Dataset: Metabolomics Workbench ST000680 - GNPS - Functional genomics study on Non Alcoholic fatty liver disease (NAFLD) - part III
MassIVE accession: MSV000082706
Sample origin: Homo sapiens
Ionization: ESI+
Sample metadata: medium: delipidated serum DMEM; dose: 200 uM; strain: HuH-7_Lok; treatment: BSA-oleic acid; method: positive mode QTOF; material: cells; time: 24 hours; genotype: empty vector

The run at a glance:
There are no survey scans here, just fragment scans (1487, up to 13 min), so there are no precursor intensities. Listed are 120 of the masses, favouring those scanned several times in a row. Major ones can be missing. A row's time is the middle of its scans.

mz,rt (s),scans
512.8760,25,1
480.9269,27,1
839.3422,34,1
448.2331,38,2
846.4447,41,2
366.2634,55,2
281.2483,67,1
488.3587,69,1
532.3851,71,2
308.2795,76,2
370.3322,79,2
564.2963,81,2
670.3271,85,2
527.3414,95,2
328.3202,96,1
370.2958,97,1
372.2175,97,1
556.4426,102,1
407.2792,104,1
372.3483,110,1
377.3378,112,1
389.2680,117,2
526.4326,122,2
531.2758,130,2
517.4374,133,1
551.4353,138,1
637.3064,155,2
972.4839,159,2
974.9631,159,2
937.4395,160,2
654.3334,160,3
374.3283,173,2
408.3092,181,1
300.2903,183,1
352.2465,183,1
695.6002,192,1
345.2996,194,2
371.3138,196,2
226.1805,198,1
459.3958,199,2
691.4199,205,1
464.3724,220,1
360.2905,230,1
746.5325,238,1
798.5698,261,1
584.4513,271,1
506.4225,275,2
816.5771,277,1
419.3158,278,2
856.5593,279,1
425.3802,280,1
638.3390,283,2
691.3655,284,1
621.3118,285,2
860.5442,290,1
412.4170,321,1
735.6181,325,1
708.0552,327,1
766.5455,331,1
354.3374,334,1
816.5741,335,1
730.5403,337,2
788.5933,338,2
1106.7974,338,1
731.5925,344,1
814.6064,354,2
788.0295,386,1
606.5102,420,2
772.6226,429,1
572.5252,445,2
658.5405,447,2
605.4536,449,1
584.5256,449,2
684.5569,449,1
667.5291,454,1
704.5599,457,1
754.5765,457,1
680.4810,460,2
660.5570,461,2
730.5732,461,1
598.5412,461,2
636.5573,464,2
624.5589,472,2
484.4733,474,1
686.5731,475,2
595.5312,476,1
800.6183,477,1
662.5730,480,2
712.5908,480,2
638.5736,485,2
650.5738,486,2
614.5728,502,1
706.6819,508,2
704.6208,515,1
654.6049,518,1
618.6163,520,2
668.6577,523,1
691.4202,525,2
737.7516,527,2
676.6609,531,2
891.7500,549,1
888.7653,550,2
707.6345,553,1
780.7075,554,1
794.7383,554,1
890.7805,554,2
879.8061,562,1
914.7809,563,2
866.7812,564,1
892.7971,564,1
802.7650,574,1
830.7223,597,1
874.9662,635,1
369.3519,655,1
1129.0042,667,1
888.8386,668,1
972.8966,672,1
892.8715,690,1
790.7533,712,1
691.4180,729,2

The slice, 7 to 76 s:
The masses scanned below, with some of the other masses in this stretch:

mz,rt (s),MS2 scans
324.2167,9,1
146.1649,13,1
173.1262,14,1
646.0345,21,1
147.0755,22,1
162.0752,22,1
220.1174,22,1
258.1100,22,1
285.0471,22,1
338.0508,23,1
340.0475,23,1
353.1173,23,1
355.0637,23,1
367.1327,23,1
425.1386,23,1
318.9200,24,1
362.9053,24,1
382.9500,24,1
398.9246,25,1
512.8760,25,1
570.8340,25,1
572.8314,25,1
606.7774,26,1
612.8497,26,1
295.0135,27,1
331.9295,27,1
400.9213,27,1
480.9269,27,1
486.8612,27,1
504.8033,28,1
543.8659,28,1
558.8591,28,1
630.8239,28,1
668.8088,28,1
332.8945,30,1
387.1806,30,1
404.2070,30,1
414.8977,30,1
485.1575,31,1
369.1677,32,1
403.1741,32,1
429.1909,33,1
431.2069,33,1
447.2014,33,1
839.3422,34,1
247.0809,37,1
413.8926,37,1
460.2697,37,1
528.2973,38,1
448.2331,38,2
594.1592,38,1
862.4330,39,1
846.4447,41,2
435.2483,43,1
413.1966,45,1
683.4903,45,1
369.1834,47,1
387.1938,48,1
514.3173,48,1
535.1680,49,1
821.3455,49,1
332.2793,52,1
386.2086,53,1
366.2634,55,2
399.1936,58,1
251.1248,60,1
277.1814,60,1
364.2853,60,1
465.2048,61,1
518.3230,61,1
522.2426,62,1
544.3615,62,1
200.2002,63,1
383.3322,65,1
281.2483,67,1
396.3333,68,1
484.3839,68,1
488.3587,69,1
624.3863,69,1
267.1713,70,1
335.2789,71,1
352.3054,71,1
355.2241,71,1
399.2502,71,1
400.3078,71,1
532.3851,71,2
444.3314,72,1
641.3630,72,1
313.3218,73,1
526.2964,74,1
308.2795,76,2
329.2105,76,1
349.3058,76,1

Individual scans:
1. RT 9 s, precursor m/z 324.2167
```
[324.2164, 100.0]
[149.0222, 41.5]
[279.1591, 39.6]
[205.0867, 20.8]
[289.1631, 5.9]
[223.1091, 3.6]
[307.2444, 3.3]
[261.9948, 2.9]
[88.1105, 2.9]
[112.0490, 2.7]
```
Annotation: Tentative composition C18H30NO4+. This spectrum alone may not be enough to confirm it.

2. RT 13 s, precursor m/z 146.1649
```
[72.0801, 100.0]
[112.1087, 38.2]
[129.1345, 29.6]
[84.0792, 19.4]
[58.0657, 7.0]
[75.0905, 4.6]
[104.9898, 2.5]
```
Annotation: Neutral formula C7H19N3 ([M+H]+); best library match spermidine, SMILES NCCCCNCCCN. (Organonitrogen compounds).
Assigned peaks:
- 58.0657 = C3H8N+ loss of C4H12N2
- 72.0801 = C4H10N+ loss of C3H10N2

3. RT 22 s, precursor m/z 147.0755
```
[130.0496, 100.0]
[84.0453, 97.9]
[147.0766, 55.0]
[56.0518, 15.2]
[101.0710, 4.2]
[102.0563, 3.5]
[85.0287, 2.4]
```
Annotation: C5H10N2O3, seen as [M+H]+; assigned to Glutamine, NC(=O)CCC(N)C(=O)O. Confidence 0.91. Class: Carboxylic acids and derivatives.
Assigned peaks:
- 84.0453 = C4H6NO+ loss of CH5NO2
- 101.0710 = C4H9N2O+ loss of CH2O2
- 130.0496 = C5H8NO3+ loss of NH3
- 147.0766 = C5H11N2O3+ precursor
Ranked candidates for C5H10N2O3 [M+H]+:
- Glutamine, NC(=O)CCC(N)C(=O)O, p=0.91
- something else, p=0.09

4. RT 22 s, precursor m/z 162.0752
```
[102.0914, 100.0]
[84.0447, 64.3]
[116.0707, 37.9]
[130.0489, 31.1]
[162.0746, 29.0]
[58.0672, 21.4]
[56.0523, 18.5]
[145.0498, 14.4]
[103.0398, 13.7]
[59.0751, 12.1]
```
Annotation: Tentatively Glutamic acid gamma methyl ester, COC(=O)CCC(N)C(=O)O (C6H11NO4, [M+H]+). Confidence 0.66. Class: Carboxylic acids and derivatives.
Assigned peaks:
- 84.0447 = C4H6NO+ loss of C2H6O3
- 103.0398 = C4H7O3+ loss of C2H5NO
- 116.0707 = C5H10NO2+ loss of CH2O2
- 130.0489 = C5H8NO3+ loss of CH4O
- 145.0498 = C6H9O4+ loss of NH3
- 162.0746 = C6H12NO4+ precursor
Ranked candidates for C6H11NO4 [M+H]+:
- Glutamic acid gamma methyl ester, COC(=O)CCC(N)C(=O)O, p=0.66
- methyl glutamate, COC(=O)C(N)CCC(=O)O, p=0.03
- something else, p=0.31

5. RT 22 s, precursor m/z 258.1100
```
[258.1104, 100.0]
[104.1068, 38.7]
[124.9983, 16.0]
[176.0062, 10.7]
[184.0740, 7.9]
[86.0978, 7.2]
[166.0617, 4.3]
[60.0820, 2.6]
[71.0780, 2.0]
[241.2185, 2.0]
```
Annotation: Composition C8H21NO6P+; not identified further. Confidence 0.99. Class: Glycerophospholipids.
Assigned peaks:
- 104.1068 = C5H14NO+ loss of C3H7O5P
- 166.0617 = C5H13NO3P+ loss of C3H8O3
- 184.0740 = C5H15NO4P+ loss of C3H6O2
- 258.1104 = C8H21NO6P+ precursor

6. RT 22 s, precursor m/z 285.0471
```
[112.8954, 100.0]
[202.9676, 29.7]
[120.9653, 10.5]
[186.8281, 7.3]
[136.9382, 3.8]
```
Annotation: Likely inorganic or metal-containing ion. Confidence 0.65.

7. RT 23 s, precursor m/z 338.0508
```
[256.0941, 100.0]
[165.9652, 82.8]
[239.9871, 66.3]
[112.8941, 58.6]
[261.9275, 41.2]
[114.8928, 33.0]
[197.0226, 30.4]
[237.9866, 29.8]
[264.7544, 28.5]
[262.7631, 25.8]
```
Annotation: Likely inorganic or metal-containing ion. Confidence 0.65.

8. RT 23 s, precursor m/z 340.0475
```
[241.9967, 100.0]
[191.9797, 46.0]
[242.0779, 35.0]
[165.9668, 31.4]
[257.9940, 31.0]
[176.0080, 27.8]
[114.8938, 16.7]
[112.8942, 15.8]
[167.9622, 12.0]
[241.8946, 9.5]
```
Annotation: Likely inorganic or metal-containing ion. Confidence 0.65.

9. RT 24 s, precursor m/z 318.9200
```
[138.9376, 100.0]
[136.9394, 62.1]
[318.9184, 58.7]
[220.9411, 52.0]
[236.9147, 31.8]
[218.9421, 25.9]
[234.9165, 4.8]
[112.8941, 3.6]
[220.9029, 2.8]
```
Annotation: Likely inorganic or metal-containing ion. Confidence 0.80.

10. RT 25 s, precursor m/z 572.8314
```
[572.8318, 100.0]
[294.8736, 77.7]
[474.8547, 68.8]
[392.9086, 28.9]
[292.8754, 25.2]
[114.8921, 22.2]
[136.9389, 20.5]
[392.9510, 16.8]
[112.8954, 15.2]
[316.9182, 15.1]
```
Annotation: Likely inorganic or metal-containing ion. Confidence 0.80.

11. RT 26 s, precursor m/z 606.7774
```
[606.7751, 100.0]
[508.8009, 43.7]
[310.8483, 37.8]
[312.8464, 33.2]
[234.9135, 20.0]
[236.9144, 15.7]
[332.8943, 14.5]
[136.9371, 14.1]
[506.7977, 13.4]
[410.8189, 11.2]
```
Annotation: Likely inorganic or metal-containing ion. Confidence 0.80.

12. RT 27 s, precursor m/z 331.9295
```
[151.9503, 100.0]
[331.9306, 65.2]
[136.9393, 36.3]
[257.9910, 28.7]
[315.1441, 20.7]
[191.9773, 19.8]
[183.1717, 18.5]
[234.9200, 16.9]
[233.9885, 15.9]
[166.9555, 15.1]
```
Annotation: Formula: undetermined. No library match.

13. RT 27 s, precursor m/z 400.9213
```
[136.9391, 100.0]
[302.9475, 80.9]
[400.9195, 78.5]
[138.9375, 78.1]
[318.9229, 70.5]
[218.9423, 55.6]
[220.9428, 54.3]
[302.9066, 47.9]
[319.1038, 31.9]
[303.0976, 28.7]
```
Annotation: Likely inorganic or metal-containing ion. Confidence 0.80.

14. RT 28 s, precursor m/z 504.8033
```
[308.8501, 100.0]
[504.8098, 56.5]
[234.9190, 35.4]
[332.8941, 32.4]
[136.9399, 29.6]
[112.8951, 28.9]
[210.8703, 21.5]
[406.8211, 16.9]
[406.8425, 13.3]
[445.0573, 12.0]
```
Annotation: Likely inorganic or metal-containing ion. Confidence 0.80.

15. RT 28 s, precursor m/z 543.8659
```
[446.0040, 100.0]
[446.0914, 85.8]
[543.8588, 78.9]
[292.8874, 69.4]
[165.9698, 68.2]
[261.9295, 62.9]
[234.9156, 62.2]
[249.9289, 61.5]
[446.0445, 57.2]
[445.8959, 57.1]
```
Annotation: Likely inorganic or metal-containing ion. Confidence 0.65.

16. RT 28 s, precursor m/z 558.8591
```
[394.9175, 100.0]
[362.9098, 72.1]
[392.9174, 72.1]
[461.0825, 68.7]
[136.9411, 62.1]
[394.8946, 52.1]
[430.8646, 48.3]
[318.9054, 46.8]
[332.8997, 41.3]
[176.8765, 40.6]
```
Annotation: Likely inorganic or metal-containing ion. Confidence 0.65.

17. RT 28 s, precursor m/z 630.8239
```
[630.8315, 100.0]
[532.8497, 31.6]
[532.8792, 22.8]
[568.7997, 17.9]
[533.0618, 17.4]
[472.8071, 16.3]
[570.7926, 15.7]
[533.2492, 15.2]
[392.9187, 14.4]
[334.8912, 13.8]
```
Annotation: Likely inorganic or metal-containing ion. Confidence 0.65.

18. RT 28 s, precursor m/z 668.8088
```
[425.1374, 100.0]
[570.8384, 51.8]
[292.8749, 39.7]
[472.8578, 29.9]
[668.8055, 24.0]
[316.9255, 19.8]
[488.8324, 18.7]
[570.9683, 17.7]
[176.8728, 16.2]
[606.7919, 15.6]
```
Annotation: Likely inorganic or metal-containing ion. Confidence 0.65.

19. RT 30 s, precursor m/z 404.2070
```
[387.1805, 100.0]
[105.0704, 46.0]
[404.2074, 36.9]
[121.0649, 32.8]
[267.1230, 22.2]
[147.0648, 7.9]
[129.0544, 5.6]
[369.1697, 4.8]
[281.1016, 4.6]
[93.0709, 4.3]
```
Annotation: C22H30NO6+; most likely C22H26O6 as [M+NH4]+. No structure assigned. Confidence 0.99.
Assigned peaks:
- 105.0704 = C8H9+
- 121.0649 = C8H9O+
- 129.0544 = C6H9O3+
- 147.0648 = C6H11O4+
- 267.1230 = C14H19O5+ loss of C8H11NO
- 281.1016 = C14H17O6+ loss of C8H13N
- 369.1697 = C22H25O5+ loss of H2O + NH3
- 387.1805 = C22H27O6+ loss of NH3
- 404.2074 = C22H30NO6+ precursor
Ranked candidates for C22H26O6 [M+NH4]+:
- Cc1ccc(C2OC3COC(c4ccc(C)cc4)OC3C(C(O)CO)O2)cc1, p=0.47
- Cc1cccc(C2OC3COC(c4cccc(C)c4)OC3C(C(O)CO)O2)c1, p=0.06
- Cc1ccccc1C1OC2COC(c3ccccc3C)OC2C(C(O)CO)O1, p=0.05
- Cc1ccc(C2OCC(C3OC(c4ccc(C)cc4)OC3C(O)CO)O2)cc1, p=0.04
- something else, p=0.38

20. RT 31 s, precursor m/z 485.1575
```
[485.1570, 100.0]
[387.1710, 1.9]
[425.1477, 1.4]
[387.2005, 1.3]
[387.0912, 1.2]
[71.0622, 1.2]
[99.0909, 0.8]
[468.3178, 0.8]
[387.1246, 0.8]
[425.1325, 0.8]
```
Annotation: Composition C24H30KO8+; not identified further. This ion alone may not settle the call.

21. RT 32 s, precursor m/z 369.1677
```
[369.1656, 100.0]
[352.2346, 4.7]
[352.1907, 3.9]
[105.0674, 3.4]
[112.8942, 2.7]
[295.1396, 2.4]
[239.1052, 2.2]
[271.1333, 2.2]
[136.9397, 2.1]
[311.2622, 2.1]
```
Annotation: Formula: undetermined. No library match.

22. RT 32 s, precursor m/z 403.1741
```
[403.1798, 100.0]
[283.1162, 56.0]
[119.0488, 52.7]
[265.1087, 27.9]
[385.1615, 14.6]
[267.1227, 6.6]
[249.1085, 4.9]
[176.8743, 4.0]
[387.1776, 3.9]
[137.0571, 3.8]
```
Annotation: Mass differences fit H2O to 385.1615. Formula: undetermined. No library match.

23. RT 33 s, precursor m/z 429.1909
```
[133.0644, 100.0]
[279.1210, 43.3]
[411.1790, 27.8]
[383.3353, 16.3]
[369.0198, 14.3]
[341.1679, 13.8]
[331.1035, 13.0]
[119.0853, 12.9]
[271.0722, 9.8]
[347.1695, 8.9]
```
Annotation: Tentative composition C24H29O7+. Confidence 0.56.
Assigned peaks:
- 119.0853 = C9H11+
- 133.0644 = C9H9O+
- 279.1210 = C15H19O5+ loss of C9H10O2
- 411.1790 = C24H27O6+ loss of H2O

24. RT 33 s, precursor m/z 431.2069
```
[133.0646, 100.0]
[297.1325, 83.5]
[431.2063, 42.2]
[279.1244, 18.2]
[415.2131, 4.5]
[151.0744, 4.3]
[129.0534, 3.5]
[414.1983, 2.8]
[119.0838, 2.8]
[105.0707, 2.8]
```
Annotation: C24H31O7+; most likely C24H30O7 as [M+H]+. No structure assigned. Confidence 0.97.
Assigned peaks:
- 133.0646 = C9H9O+
- 151.0744 = C9H11O2+
- 297.1325 = C15H21O6+ loss of C9H10O
- 431.2063 = C24H31O7+ precursor

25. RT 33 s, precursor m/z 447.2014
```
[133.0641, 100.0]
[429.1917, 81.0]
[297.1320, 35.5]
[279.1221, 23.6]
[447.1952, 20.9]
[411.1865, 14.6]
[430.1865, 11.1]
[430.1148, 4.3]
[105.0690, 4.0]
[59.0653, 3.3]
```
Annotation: C24H31O8+; most likely C24H30O8 as [M+H]+. No structure assigned. Confidence 0.91.
Assigned peaks:
- 133.0641 = C9H9O+
- 279.1221 = C15H19O5+ loss of C9H12O3
- 297.1320 = C15H21O6+ loss of C9H10O2
- 429.1917 = C24H29O7+ loss of H2O

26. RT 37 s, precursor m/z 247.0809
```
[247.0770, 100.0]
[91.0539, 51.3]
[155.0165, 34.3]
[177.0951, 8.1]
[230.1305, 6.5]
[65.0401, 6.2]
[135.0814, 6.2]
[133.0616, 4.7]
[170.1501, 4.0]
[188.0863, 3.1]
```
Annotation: Tentative composition C14H15O2S+. Confidence 0.77. Class: Benzene and substituted derivatives.
Assigned peaks:
- 91.0539 = C7H7+ loss of C7H8O2S
- 155.0165 = C7H7O2S+ loss of C7H8
- 247.0770 = C14H15O2S+ precursor
Ranked candidates for C14H14O2S [M+H]+:
- 1-methyl-4-(4-methylphenyl)sulfonylbenzene, Cc1ccc(S(=O)(=O)c2ccc(C)cc2)cc1, p=0.38
- something else, p=0.62

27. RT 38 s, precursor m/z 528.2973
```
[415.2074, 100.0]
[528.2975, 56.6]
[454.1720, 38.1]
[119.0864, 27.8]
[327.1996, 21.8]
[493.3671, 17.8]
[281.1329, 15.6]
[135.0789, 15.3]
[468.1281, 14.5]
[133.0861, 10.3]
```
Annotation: Fragments with one fitting formula: 133.0861 C6H13O3+, 119.0864 C9H11+. Formula: undetermined. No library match.

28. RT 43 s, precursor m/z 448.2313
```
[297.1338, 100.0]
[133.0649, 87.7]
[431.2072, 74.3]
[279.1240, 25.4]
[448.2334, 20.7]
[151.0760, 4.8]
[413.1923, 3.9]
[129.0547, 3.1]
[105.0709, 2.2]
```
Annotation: C24H34NO7+; most likely C24H30O7 as [M+NH4]+. No structure assigned. Confidence 0.97.
Assigned peaks:
- 133.0649 = C9H9O+
- 151.0760 = C9H11O2+
- 279.1240 = C15H19O5+ loss of C9H15NO2
- 297.1338 = C15H21O6+ loss of C9H13NO
- 431.2072 = C24H31O7+ loss of NH3
- 448.2334 = C24H34NO7+ precursor

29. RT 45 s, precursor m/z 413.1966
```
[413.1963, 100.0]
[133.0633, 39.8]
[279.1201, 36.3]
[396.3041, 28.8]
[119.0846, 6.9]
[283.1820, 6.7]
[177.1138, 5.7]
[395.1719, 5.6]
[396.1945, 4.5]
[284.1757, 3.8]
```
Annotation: Tentative composition C24H29O6+. A better scan would help confirm this.

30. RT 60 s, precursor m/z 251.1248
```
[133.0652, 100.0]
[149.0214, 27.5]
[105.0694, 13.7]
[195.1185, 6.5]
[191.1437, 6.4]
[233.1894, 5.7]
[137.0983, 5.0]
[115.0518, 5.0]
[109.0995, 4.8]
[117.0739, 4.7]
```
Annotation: Ranked ion formulas (unconfirmed): C9H19N2O6+, score 0.10. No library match.

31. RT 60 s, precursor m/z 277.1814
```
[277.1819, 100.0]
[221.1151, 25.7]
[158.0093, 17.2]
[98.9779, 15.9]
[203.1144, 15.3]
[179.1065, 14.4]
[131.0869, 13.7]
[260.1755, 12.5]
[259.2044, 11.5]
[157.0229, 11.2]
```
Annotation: Tentative composition C17H25O3+. A better scan would help confirm this.

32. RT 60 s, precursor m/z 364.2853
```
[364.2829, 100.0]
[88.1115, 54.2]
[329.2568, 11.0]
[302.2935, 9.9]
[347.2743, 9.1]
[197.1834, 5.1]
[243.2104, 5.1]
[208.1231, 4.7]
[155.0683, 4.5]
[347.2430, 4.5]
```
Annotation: Composition C22H38NO3+; not identified further. Confidence 0.91.
Assigned peaks:
- 88.1115 = C5H14N+
- 243.2104 = C18H27+ loss of C4H11NO3
- 364.2829 = C22H38NO3+ precursor

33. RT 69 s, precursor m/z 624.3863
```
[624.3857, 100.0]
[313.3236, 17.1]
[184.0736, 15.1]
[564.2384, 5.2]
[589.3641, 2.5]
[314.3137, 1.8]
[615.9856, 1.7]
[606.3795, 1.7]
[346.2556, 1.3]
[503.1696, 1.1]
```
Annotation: Tentative composition C30H59NO10P+.

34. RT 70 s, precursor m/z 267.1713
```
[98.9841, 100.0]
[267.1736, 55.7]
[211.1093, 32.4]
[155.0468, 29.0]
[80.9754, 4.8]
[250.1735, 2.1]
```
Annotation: C12H27O4P, seen as [M+H]+; assigned to Tributyl phosphate, CCCCOP(=O)(OCCCC)OCCCC. Confidence 0.92. Class: Organic phosphoric acids and derivatives.
Assigned peaks:
- 98.9841 = H4O4P+ loss of C12H24
- 155.0468 = C4H12O4P+ loss of C8H16
- 211.1093 = C8H20O4P+ loss of C4H8
- 267.1736 = C12H28O4P+ precursor
Ranked candidates for C12H27O4P [M+H]+:
- Tributyl phosphate, CCCCOP(=O)(OCCCC)OCCCC, p=0.92
- something else, p=0.08

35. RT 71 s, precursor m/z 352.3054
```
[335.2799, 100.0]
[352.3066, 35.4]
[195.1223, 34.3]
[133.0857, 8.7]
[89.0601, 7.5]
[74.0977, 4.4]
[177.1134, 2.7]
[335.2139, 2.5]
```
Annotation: C18H42NO5+; most likely C18H38O5 as [M+NH4]+. No structure assigned. Confidence 0.92. Class: Organooxygen compounds.
Assigned peaks:
- 195.1223 = C8H19O5+ loss of C10H23N
- 335.2799 = C18H39O5+ loss of NH3
- 352.3066 = C18H42NO5+ precursor
Ranked candidates for C18H38O5 [M+NH4]+:
- 2-[2-[2-(2-decoxyethoxy)ethoxy]ethoxy]ethanol, CCCCCCCCCCOCCOCCOCCOCCO, p=0.49
- 2-[2-[2-[2-(8-methylnonoxy)ethoxy]ethoxy]ethoxy]ethanol, CC(C)CCCCCCCOCCOCCOCCOCCO, p=0.04
- something else, p=0.47

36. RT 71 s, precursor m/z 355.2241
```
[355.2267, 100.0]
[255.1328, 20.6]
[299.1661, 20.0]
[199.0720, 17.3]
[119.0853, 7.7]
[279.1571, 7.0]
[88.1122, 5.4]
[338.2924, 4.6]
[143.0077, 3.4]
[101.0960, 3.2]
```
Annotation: Composition C16H36O6P+; not identified further. A better scan would help confirm this.

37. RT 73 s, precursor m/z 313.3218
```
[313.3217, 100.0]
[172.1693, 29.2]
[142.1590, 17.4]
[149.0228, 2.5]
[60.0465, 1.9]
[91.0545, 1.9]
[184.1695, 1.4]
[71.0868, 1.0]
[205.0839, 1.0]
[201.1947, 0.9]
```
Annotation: C19H41N2O+; most likely C19H40N2O as [M+H]+. No structure assigned. Confidence 0.99. Class: Carboxylic acids and derivatives.
Assigned peaks:
- 91.0545 = C7H7+
- 142.1590 = C9H20N+ loss of C10H21NO
- 172.1693 = C10H22NO+ loss of C9H19N
- 184.1695 = C11H22NO+ loss of C8H19N
- 313.3217 = C19H41N2O+ precursor
Ranked candidates for C19H40N2O [M+H]+:
- CCCCCCCCNCCC(=O)NCCCCCCCC (in silico), p=0.10
- something else, p=0.90

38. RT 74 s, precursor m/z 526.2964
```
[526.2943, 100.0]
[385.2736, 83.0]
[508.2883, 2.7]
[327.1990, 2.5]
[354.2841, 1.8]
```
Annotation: [M+H]+ of C27H44NO7P. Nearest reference: LPE 22:6; the fit is partial. Belongs to lysophosphatidylethanolamine.
Assigned peaks:
- 385.2736 = C25H37O3+ loss of C2H8NO4P
- 526.2943 = C27H45NO7P+ precursor

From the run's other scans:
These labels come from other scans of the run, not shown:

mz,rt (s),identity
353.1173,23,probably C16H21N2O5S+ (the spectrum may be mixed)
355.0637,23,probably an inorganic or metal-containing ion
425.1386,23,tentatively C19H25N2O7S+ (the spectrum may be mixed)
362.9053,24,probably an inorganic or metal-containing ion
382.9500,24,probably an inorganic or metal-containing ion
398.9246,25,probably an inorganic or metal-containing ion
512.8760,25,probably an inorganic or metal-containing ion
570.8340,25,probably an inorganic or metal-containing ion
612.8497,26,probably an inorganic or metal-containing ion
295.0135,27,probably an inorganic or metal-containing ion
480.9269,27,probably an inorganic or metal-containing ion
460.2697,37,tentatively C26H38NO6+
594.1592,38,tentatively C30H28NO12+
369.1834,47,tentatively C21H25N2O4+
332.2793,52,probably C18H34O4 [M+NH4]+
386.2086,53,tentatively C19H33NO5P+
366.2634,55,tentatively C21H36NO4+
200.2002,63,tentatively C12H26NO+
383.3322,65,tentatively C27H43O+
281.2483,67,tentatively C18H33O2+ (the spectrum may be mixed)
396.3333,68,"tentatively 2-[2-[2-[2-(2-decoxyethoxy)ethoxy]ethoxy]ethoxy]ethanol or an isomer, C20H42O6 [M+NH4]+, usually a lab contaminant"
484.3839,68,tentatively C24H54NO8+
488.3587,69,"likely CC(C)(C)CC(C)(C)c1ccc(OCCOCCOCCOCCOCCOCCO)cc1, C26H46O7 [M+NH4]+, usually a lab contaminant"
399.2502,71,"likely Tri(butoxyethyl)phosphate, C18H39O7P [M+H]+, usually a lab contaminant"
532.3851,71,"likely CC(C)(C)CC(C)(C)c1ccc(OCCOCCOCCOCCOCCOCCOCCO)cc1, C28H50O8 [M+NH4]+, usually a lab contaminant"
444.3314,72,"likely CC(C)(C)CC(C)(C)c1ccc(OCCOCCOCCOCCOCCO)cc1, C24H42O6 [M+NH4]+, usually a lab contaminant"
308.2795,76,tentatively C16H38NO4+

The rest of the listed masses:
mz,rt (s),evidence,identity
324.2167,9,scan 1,tentatively C18H30NO4+
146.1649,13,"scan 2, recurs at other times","putatively spermidine, C7H19N3 [M+H]+ (perhaps background, or a peak's tail)"
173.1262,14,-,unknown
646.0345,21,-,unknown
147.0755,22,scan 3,"Glutamine, C5H10N2O3 [M+H]+"
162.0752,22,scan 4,"tentatively Glutamic acid gamma methyl ester, C6H11NO4 [M+H]+"
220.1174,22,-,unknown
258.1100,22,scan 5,C8H21NO6P+
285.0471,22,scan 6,probably an inorganic or metal-containing ion
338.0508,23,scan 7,probably an inorganic or metal-containing ion
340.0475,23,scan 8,probably an inorganic or metal-containing ion
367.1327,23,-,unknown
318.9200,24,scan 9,probably an inorganic or metal-containing ion
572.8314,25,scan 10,probably an inorganic or metal-containing ion
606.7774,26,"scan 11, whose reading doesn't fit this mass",unknown
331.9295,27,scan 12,unknown
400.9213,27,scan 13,probably an inorganic or metal-containing ion
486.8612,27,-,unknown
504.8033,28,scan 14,probably an inorganic or metal-containing ion
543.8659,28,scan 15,probably an inorganic or metal-containing ion
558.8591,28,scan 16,probably an inorganic or metal-containing ion
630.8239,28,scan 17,probably an inorganic or metal-containing ion
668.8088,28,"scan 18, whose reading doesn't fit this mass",unknown
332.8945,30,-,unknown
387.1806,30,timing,probably [M+H]+ of the molecule that gives 404.2070 (C22H26O6)
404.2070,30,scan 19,probably C22H26O6 [M+NH4]+
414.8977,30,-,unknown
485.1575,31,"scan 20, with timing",probably [M+K]+ of the molecule that gives 447.2014 (C24H30O8)
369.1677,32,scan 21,unknown
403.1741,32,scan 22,unknown
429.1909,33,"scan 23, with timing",probably [M+H-H2O]+ of the molecule that gives 447.2014 (C24H30O8)
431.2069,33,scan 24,probably C24H30O7 [M+H]+
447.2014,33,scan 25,probably C24H30O8 [M+H]+
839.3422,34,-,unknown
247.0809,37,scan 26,tentatively C14H15O2S+
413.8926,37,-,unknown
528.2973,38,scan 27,unknown
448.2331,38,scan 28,probably C24H30O7 [M+NH4]+
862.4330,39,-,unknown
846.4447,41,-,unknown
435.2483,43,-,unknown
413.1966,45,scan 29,tentatively C24H29O6+
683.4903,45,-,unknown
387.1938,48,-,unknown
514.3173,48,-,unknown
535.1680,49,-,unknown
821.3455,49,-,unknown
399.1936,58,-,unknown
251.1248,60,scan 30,unknown
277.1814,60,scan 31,tentatively C17H25O3+
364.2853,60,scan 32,C22H38NO3+
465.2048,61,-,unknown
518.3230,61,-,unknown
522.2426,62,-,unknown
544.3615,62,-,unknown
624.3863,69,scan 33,tentatively C30H59NO10P+
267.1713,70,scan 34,"Tributyl phosphate, C12H27O4P [M+H]+, usually a lab contaminant"
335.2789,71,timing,probably [M+H]+ of the molecule that gives 352.3054 (C18H38O5)
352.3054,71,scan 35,probably C18H38O5 [M+NH4]+
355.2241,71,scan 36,probably C16H36O6P+
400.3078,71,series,"probably a PEG-type polymer or detergent, one of a series 44.026 Da apart in neutral mass"
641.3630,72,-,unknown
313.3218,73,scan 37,probably C19H40N2O [M+H]+
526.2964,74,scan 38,"tentatively LPE 22:6 or an isomer, C27H44NO7P [M+H]+"
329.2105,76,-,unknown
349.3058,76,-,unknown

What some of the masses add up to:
- At 30 s, 2 masses probably come from one molecule, C22H26O6: 404.2070 [M+NH4]+ and 387.1806 [M+H]+.
- At 33 s, 3 masses probably come from one molecule, C24H30O8: 447.2014 [M+H]+, 485.1575 [M+K]+ and 429.1909 [M+H-H2O]+.
- At 71 s, 2 masses probably come from one molecule, C18H38O5: 352.3054 [M+NH4]+ and 335.2789 [M+H]+.